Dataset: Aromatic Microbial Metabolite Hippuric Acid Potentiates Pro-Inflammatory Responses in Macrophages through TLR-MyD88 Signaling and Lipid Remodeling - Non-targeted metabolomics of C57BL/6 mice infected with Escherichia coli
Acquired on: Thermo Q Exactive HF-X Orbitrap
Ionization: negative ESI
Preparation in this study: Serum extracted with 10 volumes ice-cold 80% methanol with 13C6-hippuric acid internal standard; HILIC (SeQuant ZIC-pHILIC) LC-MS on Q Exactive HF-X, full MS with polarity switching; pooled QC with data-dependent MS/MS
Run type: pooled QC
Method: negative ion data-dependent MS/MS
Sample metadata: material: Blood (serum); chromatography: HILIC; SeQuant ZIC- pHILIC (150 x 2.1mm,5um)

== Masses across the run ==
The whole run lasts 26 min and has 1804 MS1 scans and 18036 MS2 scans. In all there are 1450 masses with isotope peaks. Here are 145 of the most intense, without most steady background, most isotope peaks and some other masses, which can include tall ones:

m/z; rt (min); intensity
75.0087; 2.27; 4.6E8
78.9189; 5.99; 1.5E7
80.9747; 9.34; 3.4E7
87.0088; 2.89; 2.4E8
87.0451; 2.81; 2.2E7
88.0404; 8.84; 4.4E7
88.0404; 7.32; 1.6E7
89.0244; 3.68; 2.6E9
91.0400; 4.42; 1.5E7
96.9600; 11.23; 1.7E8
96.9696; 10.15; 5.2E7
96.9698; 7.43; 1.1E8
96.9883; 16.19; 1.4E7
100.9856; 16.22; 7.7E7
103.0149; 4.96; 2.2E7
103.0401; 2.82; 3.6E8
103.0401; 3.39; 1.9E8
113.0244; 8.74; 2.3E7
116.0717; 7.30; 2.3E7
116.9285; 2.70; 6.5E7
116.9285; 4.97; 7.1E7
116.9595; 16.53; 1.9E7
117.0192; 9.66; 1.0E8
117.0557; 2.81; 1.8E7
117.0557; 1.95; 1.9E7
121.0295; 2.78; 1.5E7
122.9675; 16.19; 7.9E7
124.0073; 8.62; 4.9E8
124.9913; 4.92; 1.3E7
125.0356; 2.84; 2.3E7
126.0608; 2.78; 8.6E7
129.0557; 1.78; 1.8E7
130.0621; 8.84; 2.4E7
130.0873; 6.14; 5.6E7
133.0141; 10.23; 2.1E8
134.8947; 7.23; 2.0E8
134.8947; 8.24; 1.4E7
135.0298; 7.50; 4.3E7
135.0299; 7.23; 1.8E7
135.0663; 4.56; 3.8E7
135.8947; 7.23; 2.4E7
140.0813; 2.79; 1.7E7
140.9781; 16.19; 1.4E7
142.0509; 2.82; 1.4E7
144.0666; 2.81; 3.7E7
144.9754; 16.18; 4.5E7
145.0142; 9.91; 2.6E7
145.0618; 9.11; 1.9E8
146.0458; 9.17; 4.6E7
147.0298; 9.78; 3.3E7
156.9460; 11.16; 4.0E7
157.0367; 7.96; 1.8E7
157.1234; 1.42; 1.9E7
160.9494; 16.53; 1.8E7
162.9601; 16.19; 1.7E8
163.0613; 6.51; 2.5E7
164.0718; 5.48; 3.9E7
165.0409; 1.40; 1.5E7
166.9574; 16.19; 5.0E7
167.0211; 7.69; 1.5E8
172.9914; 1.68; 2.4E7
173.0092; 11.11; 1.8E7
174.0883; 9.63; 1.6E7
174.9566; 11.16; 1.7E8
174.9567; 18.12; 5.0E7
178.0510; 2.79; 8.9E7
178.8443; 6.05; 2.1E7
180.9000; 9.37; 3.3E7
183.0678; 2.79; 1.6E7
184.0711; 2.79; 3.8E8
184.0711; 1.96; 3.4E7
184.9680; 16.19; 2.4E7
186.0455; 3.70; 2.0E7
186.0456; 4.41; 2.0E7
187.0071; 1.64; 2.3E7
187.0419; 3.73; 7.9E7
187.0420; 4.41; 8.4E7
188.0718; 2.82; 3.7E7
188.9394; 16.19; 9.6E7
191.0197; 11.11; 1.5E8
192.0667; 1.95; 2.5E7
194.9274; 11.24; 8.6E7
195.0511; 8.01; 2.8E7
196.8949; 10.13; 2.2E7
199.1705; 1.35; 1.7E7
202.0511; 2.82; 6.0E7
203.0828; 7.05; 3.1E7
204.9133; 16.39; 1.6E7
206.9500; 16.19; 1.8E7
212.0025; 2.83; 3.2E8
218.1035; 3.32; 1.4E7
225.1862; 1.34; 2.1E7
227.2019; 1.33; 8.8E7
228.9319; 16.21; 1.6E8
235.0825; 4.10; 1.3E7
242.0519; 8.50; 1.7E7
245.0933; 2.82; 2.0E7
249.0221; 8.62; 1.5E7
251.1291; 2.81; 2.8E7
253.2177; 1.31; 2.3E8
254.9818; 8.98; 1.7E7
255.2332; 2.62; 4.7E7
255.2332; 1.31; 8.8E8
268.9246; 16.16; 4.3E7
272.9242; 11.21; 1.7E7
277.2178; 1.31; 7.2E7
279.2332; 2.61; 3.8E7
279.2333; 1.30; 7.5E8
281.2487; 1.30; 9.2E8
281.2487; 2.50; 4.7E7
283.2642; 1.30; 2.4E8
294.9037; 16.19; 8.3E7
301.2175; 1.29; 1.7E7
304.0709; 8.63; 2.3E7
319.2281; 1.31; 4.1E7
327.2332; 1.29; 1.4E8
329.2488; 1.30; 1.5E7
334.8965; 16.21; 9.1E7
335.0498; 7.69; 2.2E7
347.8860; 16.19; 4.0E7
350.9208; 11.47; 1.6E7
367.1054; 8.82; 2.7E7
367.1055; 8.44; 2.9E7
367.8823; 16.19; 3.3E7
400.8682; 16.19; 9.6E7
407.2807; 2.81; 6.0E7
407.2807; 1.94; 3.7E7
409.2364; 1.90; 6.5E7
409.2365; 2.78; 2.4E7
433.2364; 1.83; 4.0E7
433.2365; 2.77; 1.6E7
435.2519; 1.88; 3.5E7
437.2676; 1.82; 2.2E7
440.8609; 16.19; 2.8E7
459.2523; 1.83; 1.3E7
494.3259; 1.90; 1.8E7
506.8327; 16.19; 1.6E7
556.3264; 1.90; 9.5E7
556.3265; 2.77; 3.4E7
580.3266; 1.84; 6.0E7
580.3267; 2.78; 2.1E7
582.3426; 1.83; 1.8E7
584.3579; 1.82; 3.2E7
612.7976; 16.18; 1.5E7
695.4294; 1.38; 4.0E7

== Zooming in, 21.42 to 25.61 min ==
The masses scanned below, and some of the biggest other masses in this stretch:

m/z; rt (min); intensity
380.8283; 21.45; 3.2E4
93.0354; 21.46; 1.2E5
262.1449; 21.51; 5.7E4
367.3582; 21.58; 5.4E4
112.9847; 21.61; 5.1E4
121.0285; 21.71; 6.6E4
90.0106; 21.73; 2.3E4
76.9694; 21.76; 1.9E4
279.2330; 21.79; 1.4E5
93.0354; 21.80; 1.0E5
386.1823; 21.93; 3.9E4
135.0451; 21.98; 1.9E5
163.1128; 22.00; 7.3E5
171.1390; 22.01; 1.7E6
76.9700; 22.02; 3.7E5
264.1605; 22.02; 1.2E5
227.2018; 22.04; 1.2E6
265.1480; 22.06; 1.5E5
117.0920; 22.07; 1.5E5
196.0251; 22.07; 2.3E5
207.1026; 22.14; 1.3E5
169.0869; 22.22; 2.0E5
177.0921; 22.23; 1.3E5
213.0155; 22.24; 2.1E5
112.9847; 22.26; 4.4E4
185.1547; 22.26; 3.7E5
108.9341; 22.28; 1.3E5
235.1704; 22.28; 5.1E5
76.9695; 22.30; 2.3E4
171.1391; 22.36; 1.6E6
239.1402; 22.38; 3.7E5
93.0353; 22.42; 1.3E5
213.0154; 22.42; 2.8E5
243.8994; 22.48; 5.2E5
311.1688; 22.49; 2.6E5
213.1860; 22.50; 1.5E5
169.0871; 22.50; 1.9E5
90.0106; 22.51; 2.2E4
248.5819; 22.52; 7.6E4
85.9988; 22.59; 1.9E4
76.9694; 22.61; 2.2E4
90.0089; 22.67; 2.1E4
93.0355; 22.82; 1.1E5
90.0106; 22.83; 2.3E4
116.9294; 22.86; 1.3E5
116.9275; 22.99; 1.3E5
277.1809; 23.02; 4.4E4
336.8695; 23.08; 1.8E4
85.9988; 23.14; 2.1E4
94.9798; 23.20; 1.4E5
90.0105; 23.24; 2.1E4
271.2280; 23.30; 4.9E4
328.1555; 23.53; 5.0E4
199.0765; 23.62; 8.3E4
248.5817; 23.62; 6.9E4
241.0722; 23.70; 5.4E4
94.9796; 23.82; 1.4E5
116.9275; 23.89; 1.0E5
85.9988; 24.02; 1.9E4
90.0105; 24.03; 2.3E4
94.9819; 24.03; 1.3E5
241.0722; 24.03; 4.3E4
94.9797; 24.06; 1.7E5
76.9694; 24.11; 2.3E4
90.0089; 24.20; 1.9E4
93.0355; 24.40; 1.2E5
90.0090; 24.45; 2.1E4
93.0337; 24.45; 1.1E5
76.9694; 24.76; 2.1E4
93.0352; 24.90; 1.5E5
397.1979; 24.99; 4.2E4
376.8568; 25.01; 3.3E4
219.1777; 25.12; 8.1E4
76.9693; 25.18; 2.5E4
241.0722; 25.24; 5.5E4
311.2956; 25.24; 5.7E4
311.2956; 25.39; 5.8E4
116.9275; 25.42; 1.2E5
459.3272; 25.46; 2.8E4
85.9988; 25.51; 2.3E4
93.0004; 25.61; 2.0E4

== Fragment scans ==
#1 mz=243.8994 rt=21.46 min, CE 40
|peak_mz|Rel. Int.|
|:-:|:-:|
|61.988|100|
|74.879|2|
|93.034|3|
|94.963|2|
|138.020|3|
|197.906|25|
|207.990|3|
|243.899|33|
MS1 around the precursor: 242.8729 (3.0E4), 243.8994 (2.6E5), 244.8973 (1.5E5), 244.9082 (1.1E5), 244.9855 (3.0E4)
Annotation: Likely inorganic or metal-containing ion. This scan alone may not settle the call. Estimated probability 0.78.

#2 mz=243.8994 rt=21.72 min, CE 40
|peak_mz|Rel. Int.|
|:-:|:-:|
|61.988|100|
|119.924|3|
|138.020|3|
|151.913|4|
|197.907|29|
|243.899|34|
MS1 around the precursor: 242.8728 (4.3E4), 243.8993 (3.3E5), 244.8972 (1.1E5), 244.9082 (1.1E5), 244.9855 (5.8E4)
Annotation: Likely inorganic or metal-containing ion. This scan alone may not settle the call. Estimated probability 0.78.

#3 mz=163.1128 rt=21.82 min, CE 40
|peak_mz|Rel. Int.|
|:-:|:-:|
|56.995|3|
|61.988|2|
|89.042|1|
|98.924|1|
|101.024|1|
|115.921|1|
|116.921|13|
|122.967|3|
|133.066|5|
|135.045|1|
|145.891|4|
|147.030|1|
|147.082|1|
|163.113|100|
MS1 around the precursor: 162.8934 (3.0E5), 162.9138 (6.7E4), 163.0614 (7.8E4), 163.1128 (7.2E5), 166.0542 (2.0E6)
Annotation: Composition C11H15O-; not identified further.

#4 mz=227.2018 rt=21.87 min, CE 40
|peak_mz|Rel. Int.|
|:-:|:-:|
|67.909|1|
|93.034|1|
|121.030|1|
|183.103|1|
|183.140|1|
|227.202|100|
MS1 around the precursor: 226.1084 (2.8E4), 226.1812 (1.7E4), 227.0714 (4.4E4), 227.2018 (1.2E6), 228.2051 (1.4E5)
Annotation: Likely formula C14H28O2 ([M-H]-, ion C14H27O2-).

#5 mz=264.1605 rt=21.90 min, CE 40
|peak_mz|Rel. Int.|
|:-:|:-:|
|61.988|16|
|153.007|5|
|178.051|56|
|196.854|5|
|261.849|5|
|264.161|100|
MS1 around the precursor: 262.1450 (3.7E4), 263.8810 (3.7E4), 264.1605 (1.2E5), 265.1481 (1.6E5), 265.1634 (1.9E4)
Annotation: Tentative composition C15H22NO3-. Estimated probability 0.84.

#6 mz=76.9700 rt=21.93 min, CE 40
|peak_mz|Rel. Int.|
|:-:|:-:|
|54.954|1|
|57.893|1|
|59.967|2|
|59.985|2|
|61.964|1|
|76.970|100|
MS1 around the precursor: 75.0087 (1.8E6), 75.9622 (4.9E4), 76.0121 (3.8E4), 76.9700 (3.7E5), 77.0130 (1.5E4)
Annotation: Likely inorganic or metal-containing ion. Estimated probability 0.65.

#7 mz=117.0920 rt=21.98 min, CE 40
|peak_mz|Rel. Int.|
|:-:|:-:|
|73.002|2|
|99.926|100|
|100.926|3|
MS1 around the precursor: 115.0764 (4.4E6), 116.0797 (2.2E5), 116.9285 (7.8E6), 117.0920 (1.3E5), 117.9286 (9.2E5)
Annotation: Tentative composition C6H13O2-. The spectrum may be mixed.

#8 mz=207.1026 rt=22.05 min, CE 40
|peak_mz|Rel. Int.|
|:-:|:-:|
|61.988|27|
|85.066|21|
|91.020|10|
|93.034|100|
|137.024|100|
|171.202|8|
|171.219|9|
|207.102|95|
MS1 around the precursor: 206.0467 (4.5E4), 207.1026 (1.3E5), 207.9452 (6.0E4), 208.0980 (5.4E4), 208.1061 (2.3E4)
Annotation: Composition C12H15O3-; not identified further. Estimated probability 1.00. Class: Benzene and substituted derivatives.

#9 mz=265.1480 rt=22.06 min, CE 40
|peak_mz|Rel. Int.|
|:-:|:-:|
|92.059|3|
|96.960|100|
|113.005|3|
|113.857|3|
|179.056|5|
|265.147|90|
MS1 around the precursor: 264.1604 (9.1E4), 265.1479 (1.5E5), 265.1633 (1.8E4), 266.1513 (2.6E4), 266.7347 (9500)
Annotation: Likely formula C12H26O4S ([M-H]-, ion C12H25O4S-). Estimated probability 0.83. Class: Organic sulfuric acids and derivatives.

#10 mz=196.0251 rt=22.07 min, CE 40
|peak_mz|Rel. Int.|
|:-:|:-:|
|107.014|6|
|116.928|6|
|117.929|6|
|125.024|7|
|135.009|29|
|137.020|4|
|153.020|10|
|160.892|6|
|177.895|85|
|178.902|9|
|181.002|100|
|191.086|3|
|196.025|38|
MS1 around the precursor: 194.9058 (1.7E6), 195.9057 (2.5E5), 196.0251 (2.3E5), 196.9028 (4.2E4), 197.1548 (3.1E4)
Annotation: Likely formula C8H7NO5 ([M-H]-, ion C8H6NO5-). Estimated probability 1.00. Class: Benzene and substituted derivatives.
Ranked candidates for C8H7NO5 [M-H]-: 5-Nitrovanillin, COc1cc(C=O)cc([N+](=O)[O-])c1O (60%); (4-hydroxy-3-methoxyphenyl)-nitromethanone, COc1cc(C(=O)[N+](=O)[O-])ccc1O (3%); other (37%)

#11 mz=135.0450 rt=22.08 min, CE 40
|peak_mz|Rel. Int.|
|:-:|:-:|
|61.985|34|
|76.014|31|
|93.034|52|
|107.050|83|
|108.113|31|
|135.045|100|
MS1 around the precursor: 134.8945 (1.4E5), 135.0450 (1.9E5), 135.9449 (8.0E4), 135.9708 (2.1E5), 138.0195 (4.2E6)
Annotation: Likely formula C8H8O2 ([M-H]-, ion C8H7O2-). Estimated probability 0.92.
Ranked candidates for C8H8O2 [M-H]-: Phenylacetic acid, O=C(O)Cc1ccccc1 (48%); 2'-Hydroxyacetophenone, CC(=O)c1ccccc1O (6%); other (46%)

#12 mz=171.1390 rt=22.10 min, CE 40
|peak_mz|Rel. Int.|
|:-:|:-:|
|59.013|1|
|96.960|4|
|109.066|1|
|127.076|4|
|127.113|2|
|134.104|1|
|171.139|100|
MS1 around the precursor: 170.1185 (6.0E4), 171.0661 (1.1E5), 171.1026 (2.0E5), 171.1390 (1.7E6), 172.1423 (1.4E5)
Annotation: Likely formula C10H20O2 ([M-H]-, ion C10H19O2-). Estimated probability 0.98.

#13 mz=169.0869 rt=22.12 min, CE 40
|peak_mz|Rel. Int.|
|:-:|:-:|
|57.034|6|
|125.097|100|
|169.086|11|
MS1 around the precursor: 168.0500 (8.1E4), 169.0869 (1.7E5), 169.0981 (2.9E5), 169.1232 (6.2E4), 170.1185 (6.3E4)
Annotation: Likely formula C9H14O3 ([M-H]-, ion C9H13O3-). Estimated probability 0.99.
Ranked candidates for C9H14O3 [M-H]-: 1,2,2-trimethyl-4-oxocyclopentane-1-carboxylic acid, CC1(C)CC(=O)CC1(C)C(=O)O (6%); CC(=O)C1CC(C(=O)O)C1(C)C (6%); 2,2-dimethyl-4-oxocyclohexane-1-carboxylic acid, CC1(C)CC(=O)CCC1C(=O)O (3%); other (85%)

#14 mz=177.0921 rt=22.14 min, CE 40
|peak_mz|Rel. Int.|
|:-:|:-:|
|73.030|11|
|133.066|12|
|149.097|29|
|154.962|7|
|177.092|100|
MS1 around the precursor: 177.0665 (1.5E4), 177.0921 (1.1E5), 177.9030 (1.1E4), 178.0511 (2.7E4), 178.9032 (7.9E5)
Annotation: Likely formula C11H14O2 ([M-H]-, ion C11H13O2-). Estimated probability 0.98.
Ranked candidates for C11H14O2 [M-H]-: 4-tert-Butylbenzoic acid, CC(C)(C)c1ccc(C(=O)O)cc1 (12%); 3-tert-Butyl-2-hydroxybenzaldehyde, CC(C)(C)c1cccc(C=O)c1O (3%); other (85%)

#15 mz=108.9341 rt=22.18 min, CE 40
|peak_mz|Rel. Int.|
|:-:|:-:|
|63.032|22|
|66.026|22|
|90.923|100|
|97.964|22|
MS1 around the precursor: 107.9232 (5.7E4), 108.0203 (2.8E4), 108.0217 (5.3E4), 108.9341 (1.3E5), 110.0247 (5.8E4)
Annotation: Likely inorganic or metal-containing ion. Estimated probability 0.65.

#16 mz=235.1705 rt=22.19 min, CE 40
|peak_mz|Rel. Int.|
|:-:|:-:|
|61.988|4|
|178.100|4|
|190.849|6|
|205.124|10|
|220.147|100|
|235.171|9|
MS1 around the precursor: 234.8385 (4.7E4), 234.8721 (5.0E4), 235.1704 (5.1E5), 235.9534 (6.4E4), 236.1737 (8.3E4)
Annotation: Likely formula C15H24O2 ([M-H]-, ion C15H23O2-). Estimated probability 1.00. Class: Phenols.
Ranked candidates for C15H24O2 [M-H]-: 2,6-di-tert-butyl-4-methoxyphenol, COc1cc(C(C)(C)C)c(O)c(C(C)(C)C)c1 (31%); 2,5-Di-tert-butyl-4-methoxyphenol, COc1cc(C(C)(C)C)c(O)cc1C(C)(C)C (16%); other (53%)

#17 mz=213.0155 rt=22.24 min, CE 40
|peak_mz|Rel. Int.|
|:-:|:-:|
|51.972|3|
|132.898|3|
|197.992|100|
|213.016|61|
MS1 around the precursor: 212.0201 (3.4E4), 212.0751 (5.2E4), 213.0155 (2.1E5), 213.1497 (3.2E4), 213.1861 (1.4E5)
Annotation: Likely formula C7H6N2O6 ([M-H]-, ion C7H5N2O6-). Estimated probability 0.92.
Ranked candidates for C7H6N2O6 [M-H]-: COc1cc([N+](=O)[O-])c(O)cc1[N+](=O)[O-] (in silico) (7%); 2-Methoxy-4,6-dinitrophenol, COc1cc([N+](=O)[O-])cc([N+](=O)[O-])c1O (7%); 3,5-dinitroguaiacol, COc1c(O)cc([N+](=O)[O-])cc1[N+](=O)[O-] (4%); other (82%)

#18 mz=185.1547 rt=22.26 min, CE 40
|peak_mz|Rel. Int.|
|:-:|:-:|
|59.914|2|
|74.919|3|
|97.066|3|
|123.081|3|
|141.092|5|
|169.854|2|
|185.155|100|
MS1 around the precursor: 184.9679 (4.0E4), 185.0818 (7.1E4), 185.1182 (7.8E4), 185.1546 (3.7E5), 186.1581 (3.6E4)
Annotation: Composition C11H21O2-; not identified further. Estimated probability 0.92.

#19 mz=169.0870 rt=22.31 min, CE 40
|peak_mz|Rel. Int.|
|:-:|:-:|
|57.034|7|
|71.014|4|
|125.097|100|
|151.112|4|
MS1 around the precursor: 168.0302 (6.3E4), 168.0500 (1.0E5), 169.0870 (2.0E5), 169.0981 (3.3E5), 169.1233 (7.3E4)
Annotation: Likely formula C9H14O3 ([M-H]-, ion C9H13O3-). Estimated probability 0.97.
Ranked candidates for C9H14O3 [M-H]-: CC(=O)C1CC(C(=O)O)C1(C)C (10%); 2,2-dimethyl-4-oxocyclohexane-1-carboxylic acid, CC1(C)CC(=O)CCC1C(=O)O (8%); 3,3-dimethyl-4-oxocyclohexane-1-carboxylic acid, CC1(C)CC(C(=O)O)CCC1=O (5%); 2,2-dimethyl-5-oxocyclohexane-1-carboxylic acid, CC1(C)CCC(=O)CC1C(=O)O (4%); 1-methyl-2-oxabicyclo[2.2.2]octane-3-carboxylic acid, CC12CCC(CC1)C(C(=O)O)O2 (3%); other (70%)

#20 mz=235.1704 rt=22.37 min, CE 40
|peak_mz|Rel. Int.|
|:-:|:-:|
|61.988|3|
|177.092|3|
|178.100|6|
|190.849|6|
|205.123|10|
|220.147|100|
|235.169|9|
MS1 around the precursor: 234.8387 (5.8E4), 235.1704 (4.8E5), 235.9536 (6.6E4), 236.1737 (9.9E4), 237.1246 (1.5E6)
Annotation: Likely formula C15H24O2 ([M-H]-, ion C15H23O2-). Estimated probability 1.00. Class: Phenols.
Ranked candidates for C15H24O2 [M-H]-: 2,6-di-tert-butyl-4-methoxyphenol, COc1cc(C(C)(C)C)c(O)c(C(C)(C)C)c1 (31%); 2,5-Di-tert-butyl-4-methoxyphenol, COc1cc(C(C)(C)C)c(O)cc1C(C)(C)C (16%); other (53%)

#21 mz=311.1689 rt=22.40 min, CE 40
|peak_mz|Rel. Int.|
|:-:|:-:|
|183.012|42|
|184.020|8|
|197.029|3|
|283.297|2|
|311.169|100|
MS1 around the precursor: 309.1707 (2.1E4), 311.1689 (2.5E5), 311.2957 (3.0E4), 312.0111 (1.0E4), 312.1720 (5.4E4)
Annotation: Likely formula C17H28O3S ([M-H]-, ion C17H27O3S-). Estimated probability 0.99. Class: Benzene and substituted derivatives.
Ranked candidates for C17H28O3S [M-H]-: 4-undecan-3-ylbenzenesulfonic acid, CCCCCCCCC(CC)c1ccc(S(=O)(=O)O)cc1 (13%); 4-undecan-6-ylbenzenesulfonic acid, CCCCCC(CCCCC)c1ccc(S(=O)(=O)O)cc1 (11%); C11-LAS, CCCCCCC(CCCC)c1ccc(S(=O)(=O)O)cc1 (7%); 4-undecan-2-ylbenzenesulfonic acid, CCCCCCCCCC(C)c1ccc(S(=O)(=O)O)cc1 (7%); other (62%)

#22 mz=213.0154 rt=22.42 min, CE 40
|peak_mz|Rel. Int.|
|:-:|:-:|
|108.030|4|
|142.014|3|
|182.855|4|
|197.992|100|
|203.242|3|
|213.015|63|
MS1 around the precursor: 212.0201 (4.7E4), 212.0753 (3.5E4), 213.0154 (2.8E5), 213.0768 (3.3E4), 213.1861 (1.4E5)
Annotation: Likely formula C7H6N2O6 ([M-H]-, ion C7H5N2O6-). Estimated probability 0.90.

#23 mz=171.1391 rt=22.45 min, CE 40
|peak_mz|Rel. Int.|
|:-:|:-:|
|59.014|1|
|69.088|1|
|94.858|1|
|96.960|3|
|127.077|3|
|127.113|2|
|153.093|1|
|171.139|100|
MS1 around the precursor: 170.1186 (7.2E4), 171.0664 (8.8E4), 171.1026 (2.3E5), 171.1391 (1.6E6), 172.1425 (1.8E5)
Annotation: Likely formula C10H20O2 ([M-H]-, ion C10H19O2-). Estimated probability 0.95.

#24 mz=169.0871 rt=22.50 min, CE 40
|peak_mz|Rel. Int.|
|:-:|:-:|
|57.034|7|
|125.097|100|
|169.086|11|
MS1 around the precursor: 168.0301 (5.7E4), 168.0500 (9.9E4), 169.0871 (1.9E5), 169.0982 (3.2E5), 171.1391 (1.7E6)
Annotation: Likely formula C9H14O3 ([M-H]-, ion C9H13O3-). Estimated probability 0.97.
Ranked candidates for C9H14O3 [M-H]-: CC(=O)C1CC(C(=O)O)C1(C)C (10%); 2,2-dimethyl-4-oxocyclohexane-1-carboxylic acid, CC1(C)CC(=O)CCC1C(=O)O (8%); 3,3-dimethyl-4-oxocyclohexane-1-carboxylic acid, CC1(C)CC(C(=O)O)CCC1=O (5%); 2,2-dimethyl-5-oxocyclohexane-1-carboxylic acid, CC1(C)CCC(=O)CC1C(=O)O (4%); 1-methyl-2-oxabicyclo[2.2.2]octane-3-carboxylic acid, CC12CCC(CC1)C(C(=O)O)O2 (3%); other (70%)

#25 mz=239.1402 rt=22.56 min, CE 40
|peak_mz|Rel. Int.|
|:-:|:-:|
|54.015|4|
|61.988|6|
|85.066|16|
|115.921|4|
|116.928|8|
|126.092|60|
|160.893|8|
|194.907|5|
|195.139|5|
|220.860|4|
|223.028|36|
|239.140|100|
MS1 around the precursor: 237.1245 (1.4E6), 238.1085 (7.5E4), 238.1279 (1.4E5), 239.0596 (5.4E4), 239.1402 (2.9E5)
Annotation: Tentative composition C12H19N2O3-. Estimated probability 0.62.

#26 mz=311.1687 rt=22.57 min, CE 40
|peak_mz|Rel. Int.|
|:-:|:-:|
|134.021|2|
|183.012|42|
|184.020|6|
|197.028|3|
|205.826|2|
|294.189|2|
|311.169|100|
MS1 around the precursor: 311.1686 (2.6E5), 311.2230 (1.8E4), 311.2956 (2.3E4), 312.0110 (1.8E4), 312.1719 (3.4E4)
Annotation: Likely formula C17H28O3S ([M-H]-, ion C17H27O3S-). Estimated probability 0.98. Class: Benzene and substituted derivatives.
Ranked candidates for C17H28O3S [M-H]-: 4-undecan-3-ylbenzenesulfonic acid, CCCCCCCCC(CC)c1ccc(S(=O)(=O)O)cc1 (13%); 4-undecan-6-ylbenzenesulfonic acid, CCCCCC(CCCCC)c1ccc(S(=O)(=O)O)cc1 (11%); C11-LAS, CCCCCCC(CCCC)c1ccc(S(=O)(=O)O)cc1 (7%); 4-undecan-2-ylbenzenesulfonic acid, CCCCCCCCCC(C)c1ccc(S(=O)(=O)O)cc1 (7%); other (62%)

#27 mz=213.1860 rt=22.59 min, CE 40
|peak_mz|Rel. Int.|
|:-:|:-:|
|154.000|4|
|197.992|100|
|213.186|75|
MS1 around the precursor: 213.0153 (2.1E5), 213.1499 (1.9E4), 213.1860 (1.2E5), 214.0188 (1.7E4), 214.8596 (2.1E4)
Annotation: Tentative composition C13H25O2-. The spectrum may be mixed.

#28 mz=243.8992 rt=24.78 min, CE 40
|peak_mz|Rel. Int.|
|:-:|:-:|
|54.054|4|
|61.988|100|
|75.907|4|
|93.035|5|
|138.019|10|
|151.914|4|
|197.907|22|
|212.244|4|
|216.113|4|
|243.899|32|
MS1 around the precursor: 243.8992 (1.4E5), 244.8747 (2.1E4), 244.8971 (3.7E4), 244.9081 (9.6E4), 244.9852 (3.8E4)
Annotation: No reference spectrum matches. No confident formula.

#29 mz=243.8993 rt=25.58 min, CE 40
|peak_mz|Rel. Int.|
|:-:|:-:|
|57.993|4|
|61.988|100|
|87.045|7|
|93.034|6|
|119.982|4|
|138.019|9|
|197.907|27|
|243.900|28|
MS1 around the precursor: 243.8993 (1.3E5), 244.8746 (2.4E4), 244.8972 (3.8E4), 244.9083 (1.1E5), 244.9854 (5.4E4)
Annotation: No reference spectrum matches. No confident formula.

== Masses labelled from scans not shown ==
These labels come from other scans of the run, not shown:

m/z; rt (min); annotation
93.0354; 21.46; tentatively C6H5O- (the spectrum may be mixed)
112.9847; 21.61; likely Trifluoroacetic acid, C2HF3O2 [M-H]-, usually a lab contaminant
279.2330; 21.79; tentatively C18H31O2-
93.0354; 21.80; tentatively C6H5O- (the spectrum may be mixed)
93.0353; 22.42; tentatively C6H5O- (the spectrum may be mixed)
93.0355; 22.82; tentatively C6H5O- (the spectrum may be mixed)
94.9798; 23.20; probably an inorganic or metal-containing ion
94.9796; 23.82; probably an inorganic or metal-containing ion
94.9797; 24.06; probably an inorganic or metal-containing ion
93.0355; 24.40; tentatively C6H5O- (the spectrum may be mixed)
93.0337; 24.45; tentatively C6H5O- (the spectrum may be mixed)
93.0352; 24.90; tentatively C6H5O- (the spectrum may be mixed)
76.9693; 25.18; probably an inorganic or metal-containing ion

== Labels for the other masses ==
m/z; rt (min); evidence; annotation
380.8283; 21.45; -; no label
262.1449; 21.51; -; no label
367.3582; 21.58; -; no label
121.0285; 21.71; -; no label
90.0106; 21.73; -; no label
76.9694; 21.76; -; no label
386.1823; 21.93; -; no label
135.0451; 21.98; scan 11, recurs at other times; probably C8H8O2 [M-H]- (perhaps background, or a peak's tail)
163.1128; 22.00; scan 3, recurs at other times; probably C11H15O- (perhaps background, or a peak's tail)
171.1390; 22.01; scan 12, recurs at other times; probably C10H20O2 [M-H]- (perhaps background, or a peak's tail)
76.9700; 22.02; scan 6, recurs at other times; probably an inorganic or metal-containing ion (perhaps background, or a peak's tail)
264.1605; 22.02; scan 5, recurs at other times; tentatively C15H22NO3- (perhaps background, or a peak's tail)
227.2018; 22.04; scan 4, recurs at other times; probably C14H28O2 [M-H]- (perhaps background, or a peak's tail)
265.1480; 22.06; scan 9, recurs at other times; probably C12H26O4S [M-H]- (perhaps background, or a peak's tail)
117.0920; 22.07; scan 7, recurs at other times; tentatively C6H13O2- (the spectrum may be mixed) (perhaps background, or a peak's tail)
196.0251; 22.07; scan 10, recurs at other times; probably C8H7NO5 [M-H]- (perhaps background, or a peak's tail)
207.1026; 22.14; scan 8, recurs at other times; C12H15O3- (perhaps background, or a peak's tail)
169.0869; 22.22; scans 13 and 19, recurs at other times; probably C9H14O3 [M-H]- (perhaps background, or a peak's tail)
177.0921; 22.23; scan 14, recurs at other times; probably C11H14O2 [M-H]- (perhaps background, or a peak's tail)
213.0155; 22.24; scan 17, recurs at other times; probably C7H6N2O6 [M-H]- (perhaps background, or a peak's tail)
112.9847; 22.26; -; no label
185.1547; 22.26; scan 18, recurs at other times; C11H21O2- (perhaps background, or a peak's tail)
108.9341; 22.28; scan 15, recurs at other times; probably an inorganic or metal-containing ion (perhaps background, or a peak's tail)
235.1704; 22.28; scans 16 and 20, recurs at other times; probably C15H24O2 [M-H]- (perhaps background, or a peak's tail)
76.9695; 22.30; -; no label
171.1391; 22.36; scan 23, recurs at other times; probably C10H20O2 [M-H]- (perhaps background, or a peak's tail)
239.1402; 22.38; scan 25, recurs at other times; tentatively C12H19N2O3- (perhaps background, or a peak's tail)
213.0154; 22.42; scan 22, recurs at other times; probably C7H6N2O6 [M-H]- (perhaps background, or a peak's tail)
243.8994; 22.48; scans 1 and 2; probably an inorganic or metal-containing ion
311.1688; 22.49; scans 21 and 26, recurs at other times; probably C17H28O3S [M-H]- (perhaps background, or a peak's tail)
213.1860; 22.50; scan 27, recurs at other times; tentatively C13H25O2- (the spectrum may be mixed) (perhaps background, or a peak's tail)
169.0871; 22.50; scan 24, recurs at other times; probably C9H14O3 [M-H]- (perhaps background, or a peak's tail)
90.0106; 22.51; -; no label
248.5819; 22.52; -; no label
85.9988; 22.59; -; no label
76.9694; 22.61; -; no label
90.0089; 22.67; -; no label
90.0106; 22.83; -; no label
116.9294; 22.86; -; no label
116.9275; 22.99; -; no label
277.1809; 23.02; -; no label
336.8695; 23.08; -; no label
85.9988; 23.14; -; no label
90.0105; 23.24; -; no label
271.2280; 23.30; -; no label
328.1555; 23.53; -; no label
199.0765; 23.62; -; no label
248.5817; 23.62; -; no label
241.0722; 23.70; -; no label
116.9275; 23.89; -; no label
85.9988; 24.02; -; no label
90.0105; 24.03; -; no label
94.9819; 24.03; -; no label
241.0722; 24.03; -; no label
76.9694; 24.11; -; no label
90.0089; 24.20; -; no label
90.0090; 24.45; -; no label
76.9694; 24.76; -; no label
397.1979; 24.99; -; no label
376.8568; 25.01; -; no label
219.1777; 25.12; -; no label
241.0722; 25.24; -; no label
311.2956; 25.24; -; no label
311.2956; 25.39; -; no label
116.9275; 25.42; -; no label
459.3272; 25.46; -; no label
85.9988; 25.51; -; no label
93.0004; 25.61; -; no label